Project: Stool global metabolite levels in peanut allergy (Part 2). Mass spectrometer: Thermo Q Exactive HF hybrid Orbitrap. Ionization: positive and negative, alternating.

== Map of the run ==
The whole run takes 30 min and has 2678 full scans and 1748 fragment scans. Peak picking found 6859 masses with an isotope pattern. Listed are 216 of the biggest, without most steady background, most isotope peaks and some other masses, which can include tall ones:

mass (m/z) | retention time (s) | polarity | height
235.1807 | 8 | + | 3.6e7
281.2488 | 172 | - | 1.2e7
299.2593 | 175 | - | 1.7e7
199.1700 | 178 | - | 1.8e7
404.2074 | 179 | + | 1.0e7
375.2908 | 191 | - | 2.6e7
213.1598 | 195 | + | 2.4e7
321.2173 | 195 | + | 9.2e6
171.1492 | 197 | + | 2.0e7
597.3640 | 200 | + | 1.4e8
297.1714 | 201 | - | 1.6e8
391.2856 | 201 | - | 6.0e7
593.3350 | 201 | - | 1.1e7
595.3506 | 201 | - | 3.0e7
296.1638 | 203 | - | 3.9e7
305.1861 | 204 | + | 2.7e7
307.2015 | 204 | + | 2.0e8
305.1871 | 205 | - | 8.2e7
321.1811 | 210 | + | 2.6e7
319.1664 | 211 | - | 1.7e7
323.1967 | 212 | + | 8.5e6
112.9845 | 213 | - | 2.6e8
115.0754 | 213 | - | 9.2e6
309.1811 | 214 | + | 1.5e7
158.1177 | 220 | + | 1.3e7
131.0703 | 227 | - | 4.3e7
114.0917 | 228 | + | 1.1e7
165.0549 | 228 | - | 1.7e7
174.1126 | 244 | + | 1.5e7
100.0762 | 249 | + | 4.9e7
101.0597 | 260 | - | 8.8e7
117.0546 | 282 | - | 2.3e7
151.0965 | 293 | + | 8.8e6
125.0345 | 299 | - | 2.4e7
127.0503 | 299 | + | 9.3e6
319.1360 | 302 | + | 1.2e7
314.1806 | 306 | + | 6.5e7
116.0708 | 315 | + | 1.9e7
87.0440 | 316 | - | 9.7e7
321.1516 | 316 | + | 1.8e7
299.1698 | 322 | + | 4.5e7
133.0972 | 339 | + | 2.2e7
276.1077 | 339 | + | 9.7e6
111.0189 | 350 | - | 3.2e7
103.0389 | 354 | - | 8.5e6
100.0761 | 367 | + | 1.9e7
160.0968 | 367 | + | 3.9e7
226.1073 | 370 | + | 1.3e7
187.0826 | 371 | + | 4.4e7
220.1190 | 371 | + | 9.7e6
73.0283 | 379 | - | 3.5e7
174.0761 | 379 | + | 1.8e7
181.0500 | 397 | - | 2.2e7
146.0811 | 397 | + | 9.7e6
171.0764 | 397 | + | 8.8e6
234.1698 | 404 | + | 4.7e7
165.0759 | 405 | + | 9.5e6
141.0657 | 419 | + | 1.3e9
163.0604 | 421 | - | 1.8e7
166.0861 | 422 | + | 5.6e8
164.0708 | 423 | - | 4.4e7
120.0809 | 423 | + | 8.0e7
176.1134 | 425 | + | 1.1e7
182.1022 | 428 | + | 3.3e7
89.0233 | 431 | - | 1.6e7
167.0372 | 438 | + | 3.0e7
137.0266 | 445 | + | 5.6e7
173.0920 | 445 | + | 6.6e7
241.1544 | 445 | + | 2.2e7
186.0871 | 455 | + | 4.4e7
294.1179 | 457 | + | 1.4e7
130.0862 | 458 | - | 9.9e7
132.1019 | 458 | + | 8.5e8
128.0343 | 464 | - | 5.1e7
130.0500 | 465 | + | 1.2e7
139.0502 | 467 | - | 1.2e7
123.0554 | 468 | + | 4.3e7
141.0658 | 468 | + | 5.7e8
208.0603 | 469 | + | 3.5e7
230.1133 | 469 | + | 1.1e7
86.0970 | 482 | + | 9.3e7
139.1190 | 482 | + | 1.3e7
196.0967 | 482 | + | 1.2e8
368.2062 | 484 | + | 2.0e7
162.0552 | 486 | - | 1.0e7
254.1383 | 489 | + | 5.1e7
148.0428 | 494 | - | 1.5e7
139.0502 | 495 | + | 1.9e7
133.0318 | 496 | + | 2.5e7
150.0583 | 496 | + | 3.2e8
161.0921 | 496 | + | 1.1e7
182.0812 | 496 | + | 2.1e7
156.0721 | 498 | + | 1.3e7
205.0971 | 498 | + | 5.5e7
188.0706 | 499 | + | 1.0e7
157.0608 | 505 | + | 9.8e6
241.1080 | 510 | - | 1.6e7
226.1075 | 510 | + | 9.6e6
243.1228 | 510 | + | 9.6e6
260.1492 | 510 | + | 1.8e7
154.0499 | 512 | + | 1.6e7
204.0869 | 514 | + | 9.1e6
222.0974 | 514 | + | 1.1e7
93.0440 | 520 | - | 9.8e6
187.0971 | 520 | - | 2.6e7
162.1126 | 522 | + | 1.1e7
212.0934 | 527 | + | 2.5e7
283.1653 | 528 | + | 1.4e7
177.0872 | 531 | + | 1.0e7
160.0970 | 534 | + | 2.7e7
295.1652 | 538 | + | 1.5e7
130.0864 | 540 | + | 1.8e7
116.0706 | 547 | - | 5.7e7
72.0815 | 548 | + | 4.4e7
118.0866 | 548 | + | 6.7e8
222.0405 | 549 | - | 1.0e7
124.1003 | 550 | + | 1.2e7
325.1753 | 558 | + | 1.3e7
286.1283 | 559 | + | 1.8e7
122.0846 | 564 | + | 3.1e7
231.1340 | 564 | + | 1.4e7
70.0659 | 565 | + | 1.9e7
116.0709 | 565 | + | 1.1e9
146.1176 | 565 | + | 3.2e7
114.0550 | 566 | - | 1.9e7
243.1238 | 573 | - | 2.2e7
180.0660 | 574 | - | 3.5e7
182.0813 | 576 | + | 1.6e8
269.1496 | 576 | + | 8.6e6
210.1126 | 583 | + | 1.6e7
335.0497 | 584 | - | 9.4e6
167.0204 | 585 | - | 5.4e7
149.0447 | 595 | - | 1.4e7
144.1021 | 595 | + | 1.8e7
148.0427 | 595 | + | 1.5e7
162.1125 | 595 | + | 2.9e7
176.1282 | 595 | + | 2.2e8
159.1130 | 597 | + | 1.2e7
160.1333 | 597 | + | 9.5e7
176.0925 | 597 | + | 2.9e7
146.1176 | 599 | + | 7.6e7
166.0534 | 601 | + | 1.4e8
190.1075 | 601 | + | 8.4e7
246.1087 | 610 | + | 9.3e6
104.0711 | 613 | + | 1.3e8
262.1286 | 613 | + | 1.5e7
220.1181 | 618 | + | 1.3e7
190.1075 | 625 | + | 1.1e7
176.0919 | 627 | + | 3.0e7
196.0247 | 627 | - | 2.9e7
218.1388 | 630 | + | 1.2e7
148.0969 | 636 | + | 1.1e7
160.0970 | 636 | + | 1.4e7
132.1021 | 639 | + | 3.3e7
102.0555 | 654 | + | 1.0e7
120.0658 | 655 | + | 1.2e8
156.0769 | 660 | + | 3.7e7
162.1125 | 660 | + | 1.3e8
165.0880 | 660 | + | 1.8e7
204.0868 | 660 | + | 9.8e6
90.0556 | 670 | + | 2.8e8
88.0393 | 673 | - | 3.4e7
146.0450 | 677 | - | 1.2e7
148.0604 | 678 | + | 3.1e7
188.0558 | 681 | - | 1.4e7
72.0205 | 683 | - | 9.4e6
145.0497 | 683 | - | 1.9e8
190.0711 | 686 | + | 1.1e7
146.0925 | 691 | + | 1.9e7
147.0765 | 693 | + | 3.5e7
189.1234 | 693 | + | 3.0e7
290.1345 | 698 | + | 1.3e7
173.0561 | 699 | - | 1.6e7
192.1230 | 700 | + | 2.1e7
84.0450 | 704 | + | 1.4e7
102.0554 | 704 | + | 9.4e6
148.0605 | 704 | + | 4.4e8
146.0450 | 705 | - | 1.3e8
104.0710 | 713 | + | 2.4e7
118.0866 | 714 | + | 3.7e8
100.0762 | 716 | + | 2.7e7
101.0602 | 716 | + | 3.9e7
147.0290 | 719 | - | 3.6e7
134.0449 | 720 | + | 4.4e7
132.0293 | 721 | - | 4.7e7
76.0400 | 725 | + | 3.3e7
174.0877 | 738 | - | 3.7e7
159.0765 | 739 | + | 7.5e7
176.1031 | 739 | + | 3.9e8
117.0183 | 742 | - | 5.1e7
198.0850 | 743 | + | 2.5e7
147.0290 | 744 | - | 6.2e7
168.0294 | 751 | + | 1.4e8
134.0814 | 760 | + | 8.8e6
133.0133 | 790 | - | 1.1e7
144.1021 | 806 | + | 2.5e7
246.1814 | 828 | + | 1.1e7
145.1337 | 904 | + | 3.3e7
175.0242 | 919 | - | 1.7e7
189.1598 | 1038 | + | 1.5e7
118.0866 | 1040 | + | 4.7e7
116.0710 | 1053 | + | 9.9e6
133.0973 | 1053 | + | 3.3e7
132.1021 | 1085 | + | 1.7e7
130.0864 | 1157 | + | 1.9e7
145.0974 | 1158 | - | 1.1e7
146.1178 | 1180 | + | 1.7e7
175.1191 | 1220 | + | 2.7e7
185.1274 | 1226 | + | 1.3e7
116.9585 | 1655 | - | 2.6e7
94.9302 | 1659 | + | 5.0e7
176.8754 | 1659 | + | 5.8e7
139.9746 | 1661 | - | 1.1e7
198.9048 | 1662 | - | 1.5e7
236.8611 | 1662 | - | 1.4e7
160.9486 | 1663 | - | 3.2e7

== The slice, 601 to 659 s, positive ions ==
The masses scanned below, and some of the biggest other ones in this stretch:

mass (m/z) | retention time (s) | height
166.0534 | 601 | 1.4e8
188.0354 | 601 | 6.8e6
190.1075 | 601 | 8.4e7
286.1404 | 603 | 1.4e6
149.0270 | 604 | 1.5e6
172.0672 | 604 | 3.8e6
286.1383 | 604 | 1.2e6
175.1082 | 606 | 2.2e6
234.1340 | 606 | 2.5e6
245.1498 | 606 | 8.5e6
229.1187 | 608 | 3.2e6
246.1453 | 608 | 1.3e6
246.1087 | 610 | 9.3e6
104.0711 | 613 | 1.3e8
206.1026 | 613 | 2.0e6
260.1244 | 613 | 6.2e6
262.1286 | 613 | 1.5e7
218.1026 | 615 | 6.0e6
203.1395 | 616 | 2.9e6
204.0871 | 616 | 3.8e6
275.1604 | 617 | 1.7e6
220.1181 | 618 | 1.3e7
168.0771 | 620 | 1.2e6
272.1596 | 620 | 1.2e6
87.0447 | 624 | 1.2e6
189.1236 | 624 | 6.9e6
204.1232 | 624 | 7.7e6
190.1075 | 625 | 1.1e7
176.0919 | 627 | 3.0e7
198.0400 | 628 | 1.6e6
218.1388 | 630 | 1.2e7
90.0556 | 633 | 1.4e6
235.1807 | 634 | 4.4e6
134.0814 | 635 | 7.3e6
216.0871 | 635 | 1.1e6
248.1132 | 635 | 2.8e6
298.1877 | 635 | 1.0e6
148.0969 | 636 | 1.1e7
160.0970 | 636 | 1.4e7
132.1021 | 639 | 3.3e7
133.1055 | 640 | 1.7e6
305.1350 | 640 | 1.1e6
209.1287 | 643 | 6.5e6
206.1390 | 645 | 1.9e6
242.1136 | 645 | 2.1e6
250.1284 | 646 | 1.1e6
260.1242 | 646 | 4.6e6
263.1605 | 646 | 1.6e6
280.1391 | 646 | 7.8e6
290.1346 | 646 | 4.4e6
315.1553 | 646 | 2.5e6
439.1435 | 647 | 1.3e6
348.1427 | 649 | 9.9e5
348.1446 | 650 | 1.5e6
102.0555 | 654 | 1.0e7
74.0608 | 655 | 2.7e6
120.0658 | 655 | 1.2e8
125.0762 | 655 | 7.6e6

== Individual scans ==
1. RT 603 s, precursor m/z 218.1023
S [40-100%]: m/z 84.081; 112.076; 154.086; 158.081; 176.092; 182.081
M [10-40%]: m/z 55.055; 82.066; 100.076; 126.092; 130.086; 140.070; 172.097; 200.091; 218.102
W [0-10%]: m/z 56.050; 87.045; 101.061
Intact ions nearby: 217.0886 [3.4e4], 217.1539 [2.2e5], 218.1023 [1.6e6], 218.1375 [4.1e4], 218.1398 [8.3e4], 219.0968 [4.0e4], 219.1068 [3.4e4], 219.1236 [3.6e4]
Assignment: C9H16NO5+; most likely C9H15NO5 as [M+H]+. No structure assigned. Confidence 0.98.
Annotated peaks: 55.055 = C4H7+ | 56.050 = C3H6N+ | 82.066 = C5H8N+ | 84.081 = C5H10N+ | 87.045 = C4H7O2+ | 100.076 = C5H10NO+ | 101.061 = C5H9O2+ | 112.076 = C6H10NO+ | 126.092 = C7H12NO+ (loss of C2H4O4) | 130.086 = C6H12NO2+ (loss of C3H4O3) | 140.070 = C7H10NO2+ (loss of C2H6O3) | 154.086 = C8H12NO2+ (loss of CH2O2 + H2O) | 158.081 = C7H12NO3+ (loss of C2H4O2) | 172.097 = C8H14NO3+ (loss of CH2O2) | 176.092 = C7H14NO4+ (loss of C2H2O) | 182.081 = C9H12NO3+ (loss of 2 H2O) | 200.091 = C9H14NO4+ (loss of H2O) | 218.102 = precursor

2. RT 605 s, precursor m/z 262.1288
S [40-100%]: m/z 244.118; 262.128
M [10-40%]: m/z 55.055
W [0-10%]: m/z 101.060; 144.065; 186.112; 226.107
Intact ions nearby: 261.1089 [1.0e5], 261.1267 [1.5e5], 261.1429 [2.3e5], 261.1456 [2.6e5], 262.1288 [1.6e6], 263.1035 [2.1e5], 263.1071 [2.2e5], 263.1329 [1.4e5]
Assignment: C11H20NO6+; most likely C11H19NO6 as [M+H]+. No structure assigned. Confidence 0.71.
Annotated peaks: 55.055 = C4H7+ | 101.060 = C5H9O2+ | 144.065 = C6H10NO3+ | 186.112 = C9H16NO3+ (loss of C2H4O3) | 226.107 = C11H16NO4+ (loss of 2 H2O) | 244.118 = C11H18NO5+ (loss of H2O) | 262.128 = precursor

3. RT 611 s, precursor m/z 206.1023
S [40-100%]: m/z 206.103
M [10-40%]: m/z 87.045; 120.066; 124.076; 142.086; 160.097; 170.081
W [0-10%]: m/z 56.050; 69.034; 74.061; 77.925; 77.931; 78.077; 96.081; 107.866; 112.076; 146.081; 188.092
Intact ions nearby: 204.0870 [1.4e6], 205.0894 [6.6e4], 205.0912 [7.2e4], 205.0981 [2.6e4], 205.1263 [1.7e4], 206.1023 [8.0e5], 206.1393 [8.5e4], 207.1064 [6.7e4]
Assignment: C8H16NO5+; most likely C8H15NO5 as [M+H]+. No structure assigned. Confidence 0.98. Likely class: Carboxylic acids and derivatives.
Structure candidates for C8H15NO5 [M+H]+, most likely first: O=C(O)CCCNC(CCO)C(=O)O (in silico) (5%) | CC(O)C(NCCCC(=O)O)C(=O)O (in silico) (5%) | not listed (90%)
Annotated peaks: 56.050 = C3H6N+ | 69.034 = C4H5O+ | 74.061 = C3H8NO+ | 87.045 = C4H7O2+ | 96.081 = C6H10N+ | 112.076 = C6H10NO+ (loss of C2H6O4) | 120.066 = C4H10NO3+ (loss of C4H6O2) | 124.076 = C7H10NO+ | 142.086 = C7H12NO2+ (loss of CH2O2 + H2O) | 146.081 = C6H12NO3+ (loss of C2H4O2) | 160.097 = C7H14NO3+ (loss of CH2O2) | 170.081 = C8H12NO3+ (loss of 2 H2O) | 188.092 = C8H14NO4+ (loss of H2O) | 206.103 = precursor

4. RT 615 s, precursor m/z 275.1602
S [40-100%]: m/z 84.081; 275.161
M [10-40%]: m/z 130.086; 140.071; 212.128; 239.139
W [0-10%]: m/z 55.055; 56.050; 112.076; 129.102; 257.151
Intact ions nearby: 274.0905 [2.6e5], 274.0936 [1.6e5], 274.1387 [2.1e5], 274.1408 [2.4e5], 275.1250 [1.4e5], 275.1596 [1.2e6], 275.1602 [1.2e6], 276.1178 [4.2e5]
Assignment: C12H23N2O5+; most likely C12H22N2O5 as [M+H]+. No structure assigned. Confidence 0.97. Likely class: Carboxylic acids and derivatives.
Annotated peaks: 55.055 = C4H7+ | 56.050 = C3H6N+ | 84.081 = C5H10N+ | 112.076 = C6H10NO+ | 129.102 = C6H13N2O+ | 130.086 = C6H12NO2+ | 140.071 = C7H10NO2+ | 212.128 = C11H18NO3+ (loss of CH5NO2) | 239.139 = C12H19N2O3+ (loss of 2 H2O) | 257.151 = C12H21N2O4+ (loss of H2O) | 275.161 = precursor

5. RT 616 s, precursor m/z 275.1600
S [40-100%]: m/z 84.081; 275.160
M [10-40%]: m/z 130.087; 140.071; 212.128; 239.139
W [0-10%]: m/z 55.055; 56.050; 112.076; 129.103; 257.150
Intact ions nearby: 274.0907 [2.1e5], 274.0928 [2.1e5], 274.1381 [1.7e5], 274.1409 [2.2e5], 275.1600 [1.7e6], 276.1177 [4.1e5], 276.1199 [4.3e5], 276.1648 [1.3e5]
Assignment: C12H23N2O5+; most likely C12H22N2O5 as [M+H]+. No structure assigned. Confidence 0.98. Likely class: Carboxylic acids and derivatives.
Annotated peaks: 55.055 = C4H7+ | 56.050 = C3H6N+ | 84.081 = C5H10N+ | 112.076 = C6H10NO+ | 129.103 = C6H13N2O+ | 130.087 = C6H12NO2+ | 140.071 = C7H10NO2+ | 212.128 = C11H18NO3+ (loss of CH5NO2) | 239.139 = C12H19N2O3+ (loss of 2 H2O) | 257.150 = C12H21N2O4+ (loss of H2O) | 275.160 = precursor

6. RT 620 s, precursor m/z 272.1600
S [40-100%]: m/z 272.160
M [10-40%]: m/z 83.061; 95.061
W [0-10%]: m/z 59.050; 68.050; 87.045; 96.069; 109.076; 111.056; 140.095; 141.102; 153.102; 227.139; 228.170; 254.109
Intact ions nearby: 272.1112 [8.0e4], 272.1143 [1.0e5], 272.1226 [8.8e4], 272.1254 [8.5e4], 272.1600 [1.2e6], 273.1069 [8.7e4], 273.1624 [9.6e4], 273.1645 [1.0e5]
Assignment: Mass differences fit CO2 to 228.170. Formula candidates: C12H22N3O4+, score 0.71. Top candidate: [M+H]+ of C12H21N3O4. Under C12H22N3O4+: assigned ions: 228.170 C11H22N3O2+, 227.139 C11H19N2O3+, 153.102 C8H13N2O+, 141.102 C7H13N2O+, 111.056 C5H7N2O+, 109.076 C6H9N2+, 95.061 C5H7N2+, 87.045 C4H7O2+, 83.061 C4H7N2+, 68.050 C4H6N+, 59.050 C3H7O+. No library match.

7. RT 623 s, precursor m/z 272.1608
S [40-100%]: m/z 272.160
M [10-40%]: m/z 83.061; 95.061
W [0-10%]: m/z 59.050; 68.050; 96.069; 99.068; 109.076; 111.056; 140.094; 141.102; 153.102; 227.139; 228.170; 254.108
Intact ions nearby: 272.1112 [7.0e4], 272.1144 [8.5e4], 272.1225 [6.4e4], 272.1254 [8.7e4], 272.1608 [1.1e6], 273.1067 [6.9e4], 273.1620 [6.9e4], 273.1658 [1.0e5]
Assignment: Mass differences fit CO2 to 228.170, CH3NO to 227.139. Formula candidates: C12H22N3O4+, score 0.90. Top candidate: [M+H]+ of C12H21N3O4. Under C12H22N3O4+: assigned ions: 228.170 C11H22N3O2+, 227.139 C11H19N2O3+, 153.102 C8H13N2O+, 141.102 C7H13N2O+, 111.056 C5H7N2O+, 109.076 C6H9N2+, 95.061 C5H7N2+, 83.061 C4H7N2+, 68.050 C4H6N+, 59.050 C3H7O+. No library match.

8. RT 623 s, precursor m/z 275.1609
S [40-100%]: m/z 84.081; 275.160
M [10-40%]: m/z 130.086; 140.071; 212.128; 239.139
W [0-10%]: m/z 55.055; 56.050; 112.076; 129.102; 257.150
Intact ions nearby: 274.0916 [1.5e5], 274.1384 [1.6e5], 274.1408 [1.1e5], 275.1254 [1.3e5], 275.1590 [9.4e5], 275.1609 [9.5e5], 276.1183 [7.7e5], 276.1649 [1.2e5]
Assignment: C12H23N2O5+; most likely C12H22N2O5 as [M+H]+. No structure assigned. Confidence 0.98. Likely class: Carboxylic acids and derivatives.
Annotated peaks: 55.055 = C4H7+ | 56.050 = C3H6N+ | 84.081 = C5H10N+ | 112.076 = C6H10NO+ | 129.102 = C6H13N2O+ | 130.086 = C6H12NO2+ | 140.071 = C7H10NO2+ | 212.128 = C11H18NO3+ (loss of CH5NO2) | 239.139 = C12H19N2O3+ (loss of 2 H2O) | 257.150 = C12H21N2O4+ (loss of H2O) | 275.160 = precursor

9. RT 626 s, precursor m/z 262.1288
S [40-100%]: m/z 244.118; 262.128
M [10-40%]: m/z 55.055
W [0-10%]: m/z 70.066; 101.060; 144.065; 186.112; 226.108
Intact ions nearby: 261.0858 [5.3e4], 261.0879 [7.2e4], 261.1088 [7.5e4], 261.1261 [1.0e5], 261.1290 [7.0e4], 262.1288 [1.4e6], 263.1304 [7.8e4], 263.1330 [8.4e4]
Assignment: C11H20NO6+; most likely C11H19NO6 as [M+H]+. No structure assigned. Confidence 0.71.
Annotated peaks: 55.055 = C4H7+ | 70.066 = C4H8N+ | 101.060 = C5H9O2+ | 144.065 = C6H10NO3+ | 186.112 = C9H16NO3+ (loss of C2H4O3) | 226.108 = C11H16NO4+ (loss of 2 H2O) | 244.118 = C11H18NO5+ (loss of H2O) | 262.128 = precursor

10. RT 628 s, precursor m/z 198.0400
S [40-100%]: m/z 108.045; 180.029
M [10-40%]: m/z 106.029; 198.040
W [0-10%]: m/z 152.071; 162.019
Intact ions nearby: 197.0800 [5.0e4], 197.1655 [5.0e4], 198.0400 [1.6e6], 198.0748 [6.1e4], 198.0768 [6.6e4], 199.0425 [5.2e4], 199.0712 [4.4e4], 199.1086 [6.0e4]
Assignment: C8H8NO5+; most likely C8H7NO5 as [M+H]+. No structure assigned. Confidence 0.90.
Structure candidates for C8H7NO5 [M+H]+, most likely first: 2-amino-5-hydroxybenzene-1,3-dicarboxylic acid, Nc1c(C(=O)O)cc(O)cc1C(=O)O (16%) | Ichiba acid, Cc1ncc(C(=O)O)c(C(=O)O)c1O (5%) | not listed (79%)
Annotated peaks: 106.029 = C6H4NO+ (loss of C2H4O4) | 108.045 = C6H6NO+ (loss of C2H2O4) | 180.029 = C8H6NO4+ (loss of H2O) | 198.040 = precursor

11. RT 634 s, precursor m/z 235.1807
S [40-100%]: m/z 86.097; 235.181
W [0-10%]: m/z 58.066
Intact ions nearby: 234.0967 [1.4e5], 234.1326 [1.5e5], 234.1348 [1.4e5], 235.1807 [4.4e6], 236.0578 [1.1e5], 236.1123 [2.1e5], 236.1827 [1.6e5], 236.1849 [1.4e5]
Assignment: C14H23N2O+; most likely C14H22N2O as [M+H]+. No structure assigned. Confidence 0.99.
Annotated peaks: 58.066 = C3H8N+ | 86.097 = C5H12N+ | 235.181 = precursor

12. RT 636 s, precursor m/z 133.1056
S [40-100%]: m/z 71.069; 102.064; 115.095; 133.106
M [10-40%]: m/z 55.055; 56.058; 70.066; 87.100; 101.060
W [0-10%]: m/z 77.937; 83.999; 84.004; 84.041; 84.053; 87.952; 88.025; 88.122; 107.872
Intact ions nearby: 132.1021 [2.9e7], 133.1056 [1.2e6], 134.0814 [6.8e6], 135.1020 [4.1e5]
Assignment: Mass differences fit H2O to 115.095, CH5N to 102.064, CH2O2 to 87.100. No formula scored well. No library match.

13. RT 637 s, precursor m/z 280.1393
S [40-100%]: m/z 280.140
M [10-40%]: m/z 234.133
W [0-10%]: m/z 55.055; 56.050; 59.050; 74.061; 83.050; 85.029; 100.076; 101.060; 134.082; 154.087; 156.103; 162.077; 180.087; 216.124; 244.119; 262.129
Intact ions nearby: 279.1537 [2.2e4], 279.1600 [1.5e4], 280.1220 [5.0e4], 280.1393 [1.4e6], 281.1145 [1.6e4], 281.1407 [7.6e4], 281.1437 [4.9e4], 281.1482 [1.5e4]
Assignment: C11H22NO7+; most likely C11H21NO7 as [M+H]+. No structure assigned. Confidence 0.98.
Annotated peaks: 55.055 = C4H7+ | 56.050 = C3H6N+ | 59.050 = C3H7O+ | 74.061 = C3H8NO+ | 83.050 = C5H7O+ | 85.029 = C4H5O2+ | 100.076 = C5H10NO+ | 101.060 = C5H9O2+ | 134.082 = C5H12NO3+ | 154.087 = C8H12NO2+ | 156.103 = C8H14NO2+ | 162.077 = C6H12NO4+ | 180.087 = C6H14NO5+ | 216.124 = C10H18NO4+ (loss of CH2O2 + H2O) | 234.133 = C10H20NO5+ (loss of CH2O2) | 244.119 = C11H18NO5+ (loss of 2 H2O) | 262.129 = C11H20NO6+ (loss of H2O) | 280.140 = precursor

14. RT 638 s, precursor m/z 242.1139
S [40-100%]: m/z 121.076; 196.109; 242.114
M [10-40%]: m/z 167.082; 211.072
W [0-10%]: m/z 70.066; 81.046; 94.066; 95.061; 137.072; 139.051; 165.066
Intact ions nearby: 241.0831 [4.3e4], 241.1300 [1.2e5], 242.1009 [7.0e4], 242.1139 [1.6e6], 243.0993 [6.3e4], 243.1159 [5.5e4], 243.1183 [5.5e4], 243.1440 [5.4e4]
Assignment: C10H16N3O4+; most likely C10H15N3O4 as [M+H]+. No structure assigned. Confidence 0.95. Likely class: Carboxylic acids and derivatives.
Annotated peaks: 70.066 = C4H8N+ | 81.046 = C4H5N2+ | 94.066 = C6H8N+ | 95.061 = C5H7N2+ | 121.076 = C7H9N2+ | 137.072 = C7H9N2O+ | 139.051 = C6H7N2O2+ | 165.066 = C8H9N2O2+ (loss of C2H7NO2) | 167.082 = C8H11N2O2+ (loss of C2H5NO2) | 196.109 = C9H14N3O2+ (loss of CH2O2) | 211.072 = C9H11N2O4+ (loss of CH5N) | 242.114 = precursor

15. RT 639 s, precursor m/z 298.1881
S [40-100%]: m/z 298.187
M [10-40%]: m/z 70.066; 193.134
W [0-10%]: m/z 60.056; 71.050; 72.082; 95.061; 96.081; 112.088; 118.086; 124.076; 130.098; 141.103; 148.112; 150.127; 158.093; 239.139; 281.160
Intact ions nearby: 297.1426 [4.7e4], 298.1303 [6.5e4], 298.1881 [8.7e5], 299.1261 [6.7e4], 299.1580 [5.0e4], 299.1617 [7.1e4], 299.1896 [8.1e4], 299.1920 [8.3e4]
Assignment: Ion formula probably C13H24N5O3+. The call may need more than this one scan. Confidence 0.58.
Annotated peaks: 70.066 = C4H8N+ | 71.050 = C4H7O+ | 72.082 = C4H10N+ | 95.061 = C5H7N2+ | 96.081 = C6H10N+ | 112.088 = C5H10N3+ | 118.086 = C5H12NO2+ | 124.076 = C7H10NO+ | 130.098 = C5H12N3O+ | 141.103 = C7H13N2O+ | 148.112 = C10H14N+ | 150.127 = C10H16N+ | 158.093 = C6H12N3O2+ | 193.134 = C11H17N2O+ | 239.139 = C12H19N2O3+ (loss of CH5N3) | 281.160 = C13H21N4O3+ (loss of NH3) | 298.187 = precursor

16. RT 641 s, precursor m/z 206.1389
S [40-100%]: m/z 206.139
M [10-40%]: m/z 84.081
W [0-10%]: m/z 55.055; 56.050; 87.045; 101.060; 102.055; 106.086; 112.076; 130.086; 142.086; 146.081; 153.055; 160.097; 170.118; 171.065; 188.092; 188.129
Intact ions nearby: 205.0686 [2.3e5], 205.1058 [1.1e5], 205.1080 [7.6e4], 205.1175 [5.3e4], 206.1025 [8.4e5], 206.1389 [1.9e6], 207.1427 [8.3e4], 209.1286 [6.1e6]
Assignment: The ion is C9H20NO4+. Confidence 1.00.
Annotated peaks: 55.055 = C4H7+ | 56.050 = C3H6N+ | 84.081 = C5H10N+ | 87.045 = C4H7O2+ | 101.060 = C5H9O2+ | 102.055 = C4H8NO2+ | 106.086 = C4H12NO2+ | 112.076 = C6H10NO+ | 130.086 = C6H12NO2+ (loss of C3H8O2) | 142.086 = C7H12NO2+ | 146.081 = C6H12NO3+ (loss of C3H8O) | 160.097 = C7H14NO3+ (loss of C2H6O) | 170.118 = C9H16NO2+ (loss of 2 H2O) | 188.129 = C9H18NO3+ (loss of H2O) | 206.139 = precursor

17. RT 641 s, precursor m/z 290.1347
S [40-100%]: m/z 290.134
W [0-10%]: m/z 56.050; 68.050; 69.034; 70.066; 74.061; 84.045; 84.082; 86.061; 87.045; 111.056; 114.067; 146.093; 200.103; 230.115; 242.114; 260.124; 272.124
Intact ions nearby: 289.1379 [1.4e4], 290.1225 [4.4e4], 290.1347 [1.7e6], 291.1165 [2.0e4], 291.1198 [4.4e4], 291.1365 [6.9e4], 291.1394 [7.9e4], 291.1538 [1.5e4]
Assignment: Ion formula probably C11H20N3O6+. Confidence 0.59.
Annotated peaks: 56.050 = C3H6N+ | 68.050 = C4H6N+ | 69.034 = C4H5O+ | 70.066 = C4H8N+ | 74.061 = C3H8NO+ | 84.045 = C4H6NO+ | 84.082 = C5H10N+ | 86.061 = C4H8NO+ | 87.045 = C4H7O2+ | 111.056 = C5H7N2O+ | 114.067 = C4H8N3O+ | 146.093 = C5H12N3O2+ | 200.103 = C8H14N3O3+ (loss of C3H6O3) | 242.114 = C10H16N3O4+ (loss of CH4O2) | 260.124 = C10H18N3O5+ (loss of CH2O) | 272.124 = C11H18N3O5+ (loss of H2O) | 290.134 = precursor

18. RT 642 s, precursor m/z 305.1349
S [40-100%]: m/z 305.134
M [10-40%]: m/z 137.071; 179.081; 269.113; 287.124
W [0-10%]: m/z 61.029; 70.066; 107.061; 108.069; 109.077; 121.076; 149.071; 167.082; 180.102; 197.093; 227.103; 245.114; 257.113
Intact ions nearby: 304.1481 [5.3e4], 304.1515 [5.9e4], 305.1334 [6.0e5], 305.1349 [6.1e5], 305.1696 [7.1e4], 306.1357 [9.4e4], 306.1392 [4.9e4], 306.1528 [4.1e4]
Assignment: Tentatively Deoxyfructosazine, OCC(O)C(O)Cc1cnc(C(O)C(O)C(O)CO)cn1 or a related isomer (C12H20N2O7, [M+H]+). Confidence 0.50. Likely class: Diazines. The spectrum may be mixed.
Structure candidates for C12H20N2O7 [M+H]+, most likely first: Deoxyfructosazine, OCC(O)C(O)Cc1cnc(C(O)C(O)C(O)CO)cn1 (37%) | OCC(O)C(O)Cc1cncc(C(O)C(O)C(O)CO)n1 (23%) | OCC(O)CC(O)c1cnc(C(O)C(O)C(O)CO)cn1 (5%) | OCC(O)C(O)C(O)c1cnc(CCCC(O)(O)O)cn1 (3%) | OCC(O)C(O)C(O)c1cncc(CCCC(O)(O)O)n1 (3%) | not listed (29%)
Annotated peaks: 61.029 = C2H5O2+ | 70.066 = C4H8N+ | 107.061 = C6H7N2+ | 108.069 = C6H8N2+• | 109.077 = C6H9N2+ | 121.076 = C7H9N2+ | 137.071 = C7H9N2O+ | 149.071 = C8H9N2O+ | 167.082 = C8H11N2O2+ | 179.081 = C9H11N2O2+ | 180.102 = C10H14NO2+ | 197.093 = C9H13N2O3+ | 227.103 = C10H15N2O4+ (loss of C2H6O3) | 245.114 = C10H17N2O5+ (loss of C2H4O2) | 257.113 = C11H17N2O5+ (loss of CH4O2) | 269.113 = C12H17N2O5+ (loss of 2 H2O) | 287.124 = C12H19N2O6+ (loss of H2O) | 305.134 = precursor

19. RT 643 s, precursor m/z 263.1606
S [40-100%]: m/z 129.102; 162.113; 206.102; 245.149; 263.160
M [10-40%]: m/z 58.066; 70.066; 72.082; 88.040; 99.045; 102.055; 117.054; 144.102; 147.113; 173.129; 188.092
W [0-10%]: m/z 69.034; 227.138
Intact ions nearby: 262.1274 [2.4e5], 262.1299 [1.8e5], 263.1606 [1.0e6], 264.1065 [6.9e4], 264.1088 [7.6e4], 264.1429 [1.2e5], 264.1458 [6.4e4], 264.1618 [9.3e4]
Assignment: Ion formula probably C11H23N2O5+. Confidence 0.54.
Annotated peaks: 58.066 = C3H8N+ | 69.034 = C4H5O+ | 70.066 = C4H8N+ | 72.082 = C4H10N+ | 88.040 = C3H6NO2+ | 99.045 = C5H7O2+ | 102.055 = C4H8NO2+ | 117.054 = C5H9O3+ | 129.102 = C6H13N2O+ | 144.102 = C7H14NO2+ | 147.113 = C6H15N2O2+ | 162.113 = C7H16NO3+ | 173.129 = C8H17N2O2+ (loss of C3H6O3) | 188.092 = C8H14NO4+ (loss of C3H9NO) | 206.102 = C8H16NO5+ (loss of C3H7N) | 227.138 = C11H19N2O3+ (loss of 2 H2O) | 245.149 = C11H21N2O4+ (loss of H2O) | 263.160 = precursor

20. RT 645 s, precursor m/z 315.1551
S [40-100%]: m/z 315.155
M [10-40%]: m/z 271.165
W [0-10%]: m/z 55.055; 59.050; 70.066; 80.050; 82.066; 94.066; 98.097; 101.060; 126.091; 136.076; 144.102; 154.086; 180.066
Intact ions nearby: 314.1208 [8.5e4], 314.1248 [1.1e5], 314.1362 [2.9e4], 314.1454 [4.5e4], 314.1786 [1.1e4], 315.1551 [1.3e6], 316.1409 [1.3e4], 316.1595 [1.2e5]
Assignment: Ion formula probably C14H23N2O6+. Confidence 0.77.
Annotated peaks: 55.055 = C4H7+ | 59.050 = C3H7O+ | 70.066 = C4H8N+ | 80.050 = C5H6N+ | 82.066 = C5H8N+ | 94.066 = C6H8N+ | 98.097 = C6H12N+ | 101.060 = C5H9O2+ | 126.091 = C7H12NO+ | 136.076 = C8H10NO+ | 144.102 = C7H14NO2+ | 154.086 = C8H12NO2+ | 180.066 = C9H10NO3+ | 271.165 = C13H23N2O4+ (loss of CO2) | 315.155 = precursor

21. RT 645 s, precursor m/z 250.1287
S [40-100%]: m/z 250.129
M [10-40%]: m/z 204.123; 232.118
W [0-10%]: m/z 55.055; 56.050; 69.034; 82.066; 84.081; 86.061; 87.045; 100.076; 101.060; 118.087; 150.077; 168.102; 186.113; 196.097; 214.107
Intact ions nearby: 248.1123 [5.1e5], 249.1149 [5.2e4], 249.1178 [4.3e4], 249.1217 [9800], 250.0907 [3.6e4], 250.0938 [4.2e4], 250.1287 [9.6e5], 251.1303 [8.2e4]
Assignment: C10H20NO6+; most likely C10H19NO6 as [M+H]+. No structure assigned. Confidence 0.97.
Annotated peaks: 55.055 = C4H7+ | 56.050 = C3H6N+ | 69.034 = C4H5O+ | 82.066 = C5H8N+ | 84.081 = C5H10N+ | 86.061 = C4H8NO+ | 87.045 = C4H7O2+ | 100.076 = C5H10NO+ | 101.060 = C5H9O2+ | 118.087 = C5H12NO2+ | 150.077 = C5H12NO4+ | 168.102 = C9H14NO2+ | 186.113 = C9H16NO3+ (loss of CH2O2 + H2O) | 196.097 = C10H14NO3+ (loss of 3 H2O) | 204.123 = C9H18NO4+ (loss of CH2O2) | 214.107 = C10H16NO4+ (loss of 2 H2O) | 232.118 = C10H18NO5+ (loss of H2O) | 250.129 = precursor

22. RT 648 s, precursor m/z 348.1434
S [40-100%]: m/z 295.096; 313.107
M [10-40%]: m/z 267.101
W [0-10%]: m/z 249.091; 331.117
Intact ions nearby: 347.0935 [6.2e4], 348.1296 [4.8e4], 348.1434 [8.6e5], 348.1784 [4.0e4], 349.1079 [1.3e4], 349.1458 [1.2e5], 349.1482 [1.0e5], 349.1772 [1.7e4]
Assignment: C18H22NO6+; most likely C18H18O6 as [M+NH4]+. No structure assigned. Confidence 0.97.
Structure candidates for C18H18O6 [M+NH4]+, most likely first: O=C(O)CCc1ccc(O)c(-c2cc(CCC(=O)O)ccc2O)c1 (9%) | 2,2-bis(3-hydroxyphenyl)hexanedioic acid, O=C(O)CCCC(C(=O)O)(c1cccc(O)c1)c1cccc(O)c1 (4%) | O=C(O)CCc1cccc(O)c1-c1c(O)cccc1CCC(=O)O (in silico) (3%) | not listed (84%)
Annotated peaks: 249.091 = C17H13O2+ | 267.101 = C17H15O3+ | 295.096 = C18H15O4+ (loss of 2 H2O + NH3) | 313.107 = C18H17O5+ (loss of H2O + NH3) | 331.117 = C18H19O6+ (loss of NH3)

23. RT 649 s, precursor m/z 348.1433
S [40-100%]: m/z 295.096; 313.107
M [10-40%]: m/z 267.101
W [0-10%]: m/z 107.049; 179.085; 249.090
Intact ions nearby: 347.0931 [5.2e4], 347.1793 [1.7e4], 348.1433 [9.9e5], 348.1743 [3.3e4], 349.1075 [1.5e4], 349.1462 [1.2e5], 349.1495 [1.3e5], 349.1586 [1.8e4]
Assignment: C18H22NO6+; most likely C18H18O6 as [M+NH4]+. No structure assigned. Confidence 0.95.
Structure candidates for C18H18O6 [M+NH4]+, most likely first: O=C(O)CCc1ccc(O)c(-c2cc(CCC(=O)O)ccc2O)c1 (9%) | 2,2-bis(3-hydroxyphenyl)hexanedioic acid, O=C(O)CCCC(C(=O)O)(c1cccc(O)c1)c1cccc(O)c1 (4%) | O=C(O)CCc1cccc(O)c1-c1c(O)cccc1CCC(=O)O (in silico) (3%) | not listed (84%)
Annotated peaks: 107.049 = C7H7O+ | 179.085 = C14H11+ | 249.090 = C17H13O2+ | 267.101 = C17H15O3+ | 295.096 = C18H15O4+ (loss of 2 H2O + NH3) | 313.107 = C18H17O5+ (loss of H2O + NH3)

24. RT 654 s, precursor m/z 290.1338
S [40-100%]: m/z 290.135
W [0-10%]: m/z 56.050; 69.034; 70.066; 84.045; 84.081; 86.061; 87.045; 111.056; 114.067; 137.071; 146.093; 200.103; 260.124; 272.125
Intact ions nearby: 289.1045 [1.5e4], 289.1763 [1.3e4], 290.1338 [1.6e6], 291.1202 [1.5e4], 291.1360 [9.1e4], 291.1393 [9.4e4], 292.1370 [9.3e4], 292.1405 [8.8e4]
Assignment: Ion formula probably C11H20N3O6+. Confidence 0.53.
Annotated peaks: 56.050 = C3H6N+ | 69.034 = C4H5O+ | 70.066 = C4H8N+ | 84.045 = C4H6NO+ | 84.081 = C5H10N+ | 86.061 = C4H8NO+ | 87.045 = C4H7O2+ | 111.056 = C5H7N2O+ | 114.067 = C4H8N3O+ | 137.071 = C7H9N2O+ | 146.093 = C5H12N3O2+ | 200.103 = C8H14N3O3+ (loss of C3H6O3) | 260.124 = C10H18N3O5+ (loss of CH2O) | 272.125 = C11H18N3O5+ (loss of H2O) | 290.135 = precursor

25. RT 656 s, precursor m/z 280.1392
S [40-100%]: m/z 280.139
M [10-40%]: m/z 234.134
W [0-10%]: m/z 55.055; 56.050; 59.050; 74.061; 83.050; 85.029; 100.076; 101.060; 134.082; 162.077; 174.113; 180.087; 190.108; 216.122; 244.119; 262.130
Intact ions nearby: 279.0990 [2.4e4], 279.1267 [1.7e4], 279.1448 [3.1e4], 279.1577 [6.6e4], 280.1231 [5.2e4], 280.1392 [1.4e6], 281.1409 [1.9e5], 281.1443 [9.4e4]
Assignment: C11H22NO7+; most likely C11H21NO7 as [M+H]+. No structure assigned. Confidence 0.98.
Annotated peaks: 55.055 = C4H7+ | 56.050 = C3H6N+ | 59.050 = C3H7O+ | 74.061 = C3H8NO+ | 83.050 = C5H7O+ | 85.029 = C4H5O2+ | 100.076 = C5H10NO+ | 101.060 = C5H9O2+ | 134.082 = C5H12NO3+ | 162.077 = C6H12NO4+ | 174.113 = C8H16NO3+ | 180.087 = C6H14NO5+ | 190.108 = C8H16NO4+ (loss of C3H6O3) | 216.122 = C10H18NO4+ (loss of CH2O2 + H2O) | 234.134 = C10H20NO5+ (loss of CH2O2) | 244.119 = C11H18NO5+ (loss of 2 H2O) | 262.130 = C11H20NO6+ (loss of H2O) | 280.139 = precursor

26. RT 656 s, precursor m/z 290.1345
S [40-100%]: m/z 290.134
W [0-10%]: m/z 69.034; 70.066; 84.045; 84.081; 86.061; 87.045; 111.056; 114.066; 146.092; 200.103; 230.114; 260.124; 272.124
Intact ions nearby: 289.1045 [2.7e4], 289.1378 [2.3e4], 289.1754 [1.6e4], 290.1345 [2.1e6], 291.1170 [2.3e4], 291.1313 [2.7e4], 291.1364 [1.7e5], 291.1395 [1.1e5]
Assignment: Ion formula probably C11H20N3O6+. Confidence 0.53.
Annotated peaks: 69.034 = C4H5O+ | 70.066 = C4H8N+ | 84.045 = C4H6NO+ | 84.081 = C5H10N+ | 86.061 = C4H8NO+ | 87.045 = C4H7O2+ | 111.056 = C5H7N2O+ | 114.066 = C4H8N3O+ | 146.092 = C5H12N3O2+ | 200.103 = C8H14N3O3+ (loss of C3H6O3) | 230.114 = C9H16N3O4+ (loss of C2H4O2) | 260.124 = C10H18N3O5+ (loss of CH2O) | 272.124 = C11H18N3O5+ (loss of H2O) | 290.134 = precursor

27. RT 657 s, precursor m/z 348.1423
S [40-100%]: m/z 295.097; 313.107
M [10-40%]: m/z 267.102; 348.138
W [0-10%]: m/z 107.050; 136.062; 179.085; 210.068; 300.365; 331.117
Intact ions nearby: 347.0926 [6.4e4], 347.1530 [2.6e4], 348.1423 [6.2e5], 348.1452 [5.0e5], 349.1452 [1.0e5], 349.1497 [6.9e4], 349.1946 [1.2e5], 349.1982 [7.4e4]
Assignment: C18H22NO6+; most likely C18H18O6 as [M+NH4]+. No structure assigned. Confidence 0.94.
Structure candidates for C18H18O6 [M+NH4]+, most likely first: O=C(O)CCc1ccc(O)c(-c2cc(CCC(=O)O)ccc2O)c1 (9%) | 2,2-bis(3-hydroxyphenyl)hexanedioic acid, O=C(O)CCCC(C(=O)O)(c1cccc(O)c1)c1cccc(O)c1 (4%) | O=C(O)CCc1cccc(O)c1-c1c(O)cccc1CCC(=O)O (in silico) (3%) | not listed (84%)
Annotated peaks: 107.050 = C7H7O+ | 179.085 = C14H11+ | 267.102 = C17H15O3+ | 295.097 = C18H15O4+ (loss of 2 H2O + NH3) | 313.107 = C18H17O5+ (loss of H2O + NH3) | 331.117 = C18H19O6+ (loss of NH3)

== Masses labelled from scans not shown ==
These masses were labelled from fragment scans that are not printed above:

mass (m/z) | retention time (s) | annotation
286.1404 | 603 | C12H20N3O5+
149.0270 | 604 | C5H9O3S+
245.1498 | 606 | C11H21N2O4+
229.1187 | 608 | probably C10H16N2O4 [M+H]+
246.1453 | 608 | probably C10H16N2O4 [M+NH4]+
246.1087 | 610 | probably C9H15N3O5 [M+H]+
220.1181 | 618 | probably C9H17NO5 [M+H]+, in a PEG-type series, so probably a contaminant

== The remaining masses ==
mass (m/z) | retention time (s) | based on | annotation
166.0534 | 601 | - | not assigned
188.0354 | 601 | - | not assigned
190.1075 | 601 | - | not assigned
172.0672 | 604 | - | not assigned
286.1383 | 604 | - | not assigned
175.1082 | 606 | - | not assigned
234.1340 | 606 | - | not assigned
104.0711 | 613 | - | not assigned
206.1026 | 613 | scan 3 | probably C8H15NO5 [M+H]+
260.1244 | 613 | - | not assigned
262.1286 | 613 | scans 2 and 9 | probably C11H19NO6 [M+H]+
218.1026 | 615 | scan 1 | probably C9H15NO5 [M+H]+
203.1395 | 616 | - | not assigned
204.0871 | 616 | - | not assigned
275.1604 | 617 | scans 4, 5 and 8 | probably C12H22N2O5 [M+H]+
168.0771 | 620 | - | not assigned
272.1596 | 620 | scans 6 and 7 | not assigned
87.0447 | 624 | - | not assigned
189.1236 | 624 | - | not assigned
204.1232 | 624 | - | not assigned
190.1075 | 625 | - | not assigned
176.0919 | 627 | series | probably a PEG-type polymer or detergent, one of a series with steps of C2H4O
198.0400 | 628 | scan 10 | probably C8H7NO5 [M+H]+
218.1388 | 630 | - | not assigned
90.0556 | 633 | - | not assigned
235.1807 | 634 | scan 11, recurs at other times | probably C14H22N2O [M+H]+ (perhaps background, or a peak's tail)
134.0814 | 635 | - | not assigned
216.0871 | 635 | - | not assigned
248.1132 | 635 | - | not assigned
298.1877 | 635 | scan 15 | tentatively C13H24N5O3+
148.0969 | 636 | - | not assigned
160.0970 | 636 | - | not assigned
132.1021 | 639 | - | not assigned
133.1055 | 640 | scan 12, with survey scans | probably an isotope peak of 132.1021
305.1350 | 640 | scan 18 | tentatively Deoxyfructosazine or an isomer, C12H20N2O7 [M+H]+ (the spectrum may be mixed)
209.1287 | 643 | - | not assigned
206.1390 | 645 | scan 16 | C9H20NO4+
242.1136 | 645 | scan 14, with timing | C10H16N3O4+, probably an in-source fragment of the molecule that gives 290.1346 (tentatively C11H20N3O6+)
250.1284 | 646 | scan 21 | probably C10H19NO6 [M+H]+
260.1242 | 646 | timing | probably an in-source fragment of the molecule that gives 290.1346 (tentatively C11H20N3O6+)
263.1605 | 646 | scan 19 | tentatively C11H23N2O5+
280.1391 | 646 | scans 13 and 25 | probably C11H21NO7 [M+H]+
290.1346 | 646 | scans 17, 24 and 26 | tentatively C11H20N3O6+
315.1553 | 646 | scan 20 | tentatively C14H23N2O6+
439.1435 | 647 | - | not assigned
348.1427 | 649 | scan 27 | probably C18H18O6 [M+NH4]+
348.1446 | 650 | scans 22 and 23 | probably C18H18O6 [M+NH4]+
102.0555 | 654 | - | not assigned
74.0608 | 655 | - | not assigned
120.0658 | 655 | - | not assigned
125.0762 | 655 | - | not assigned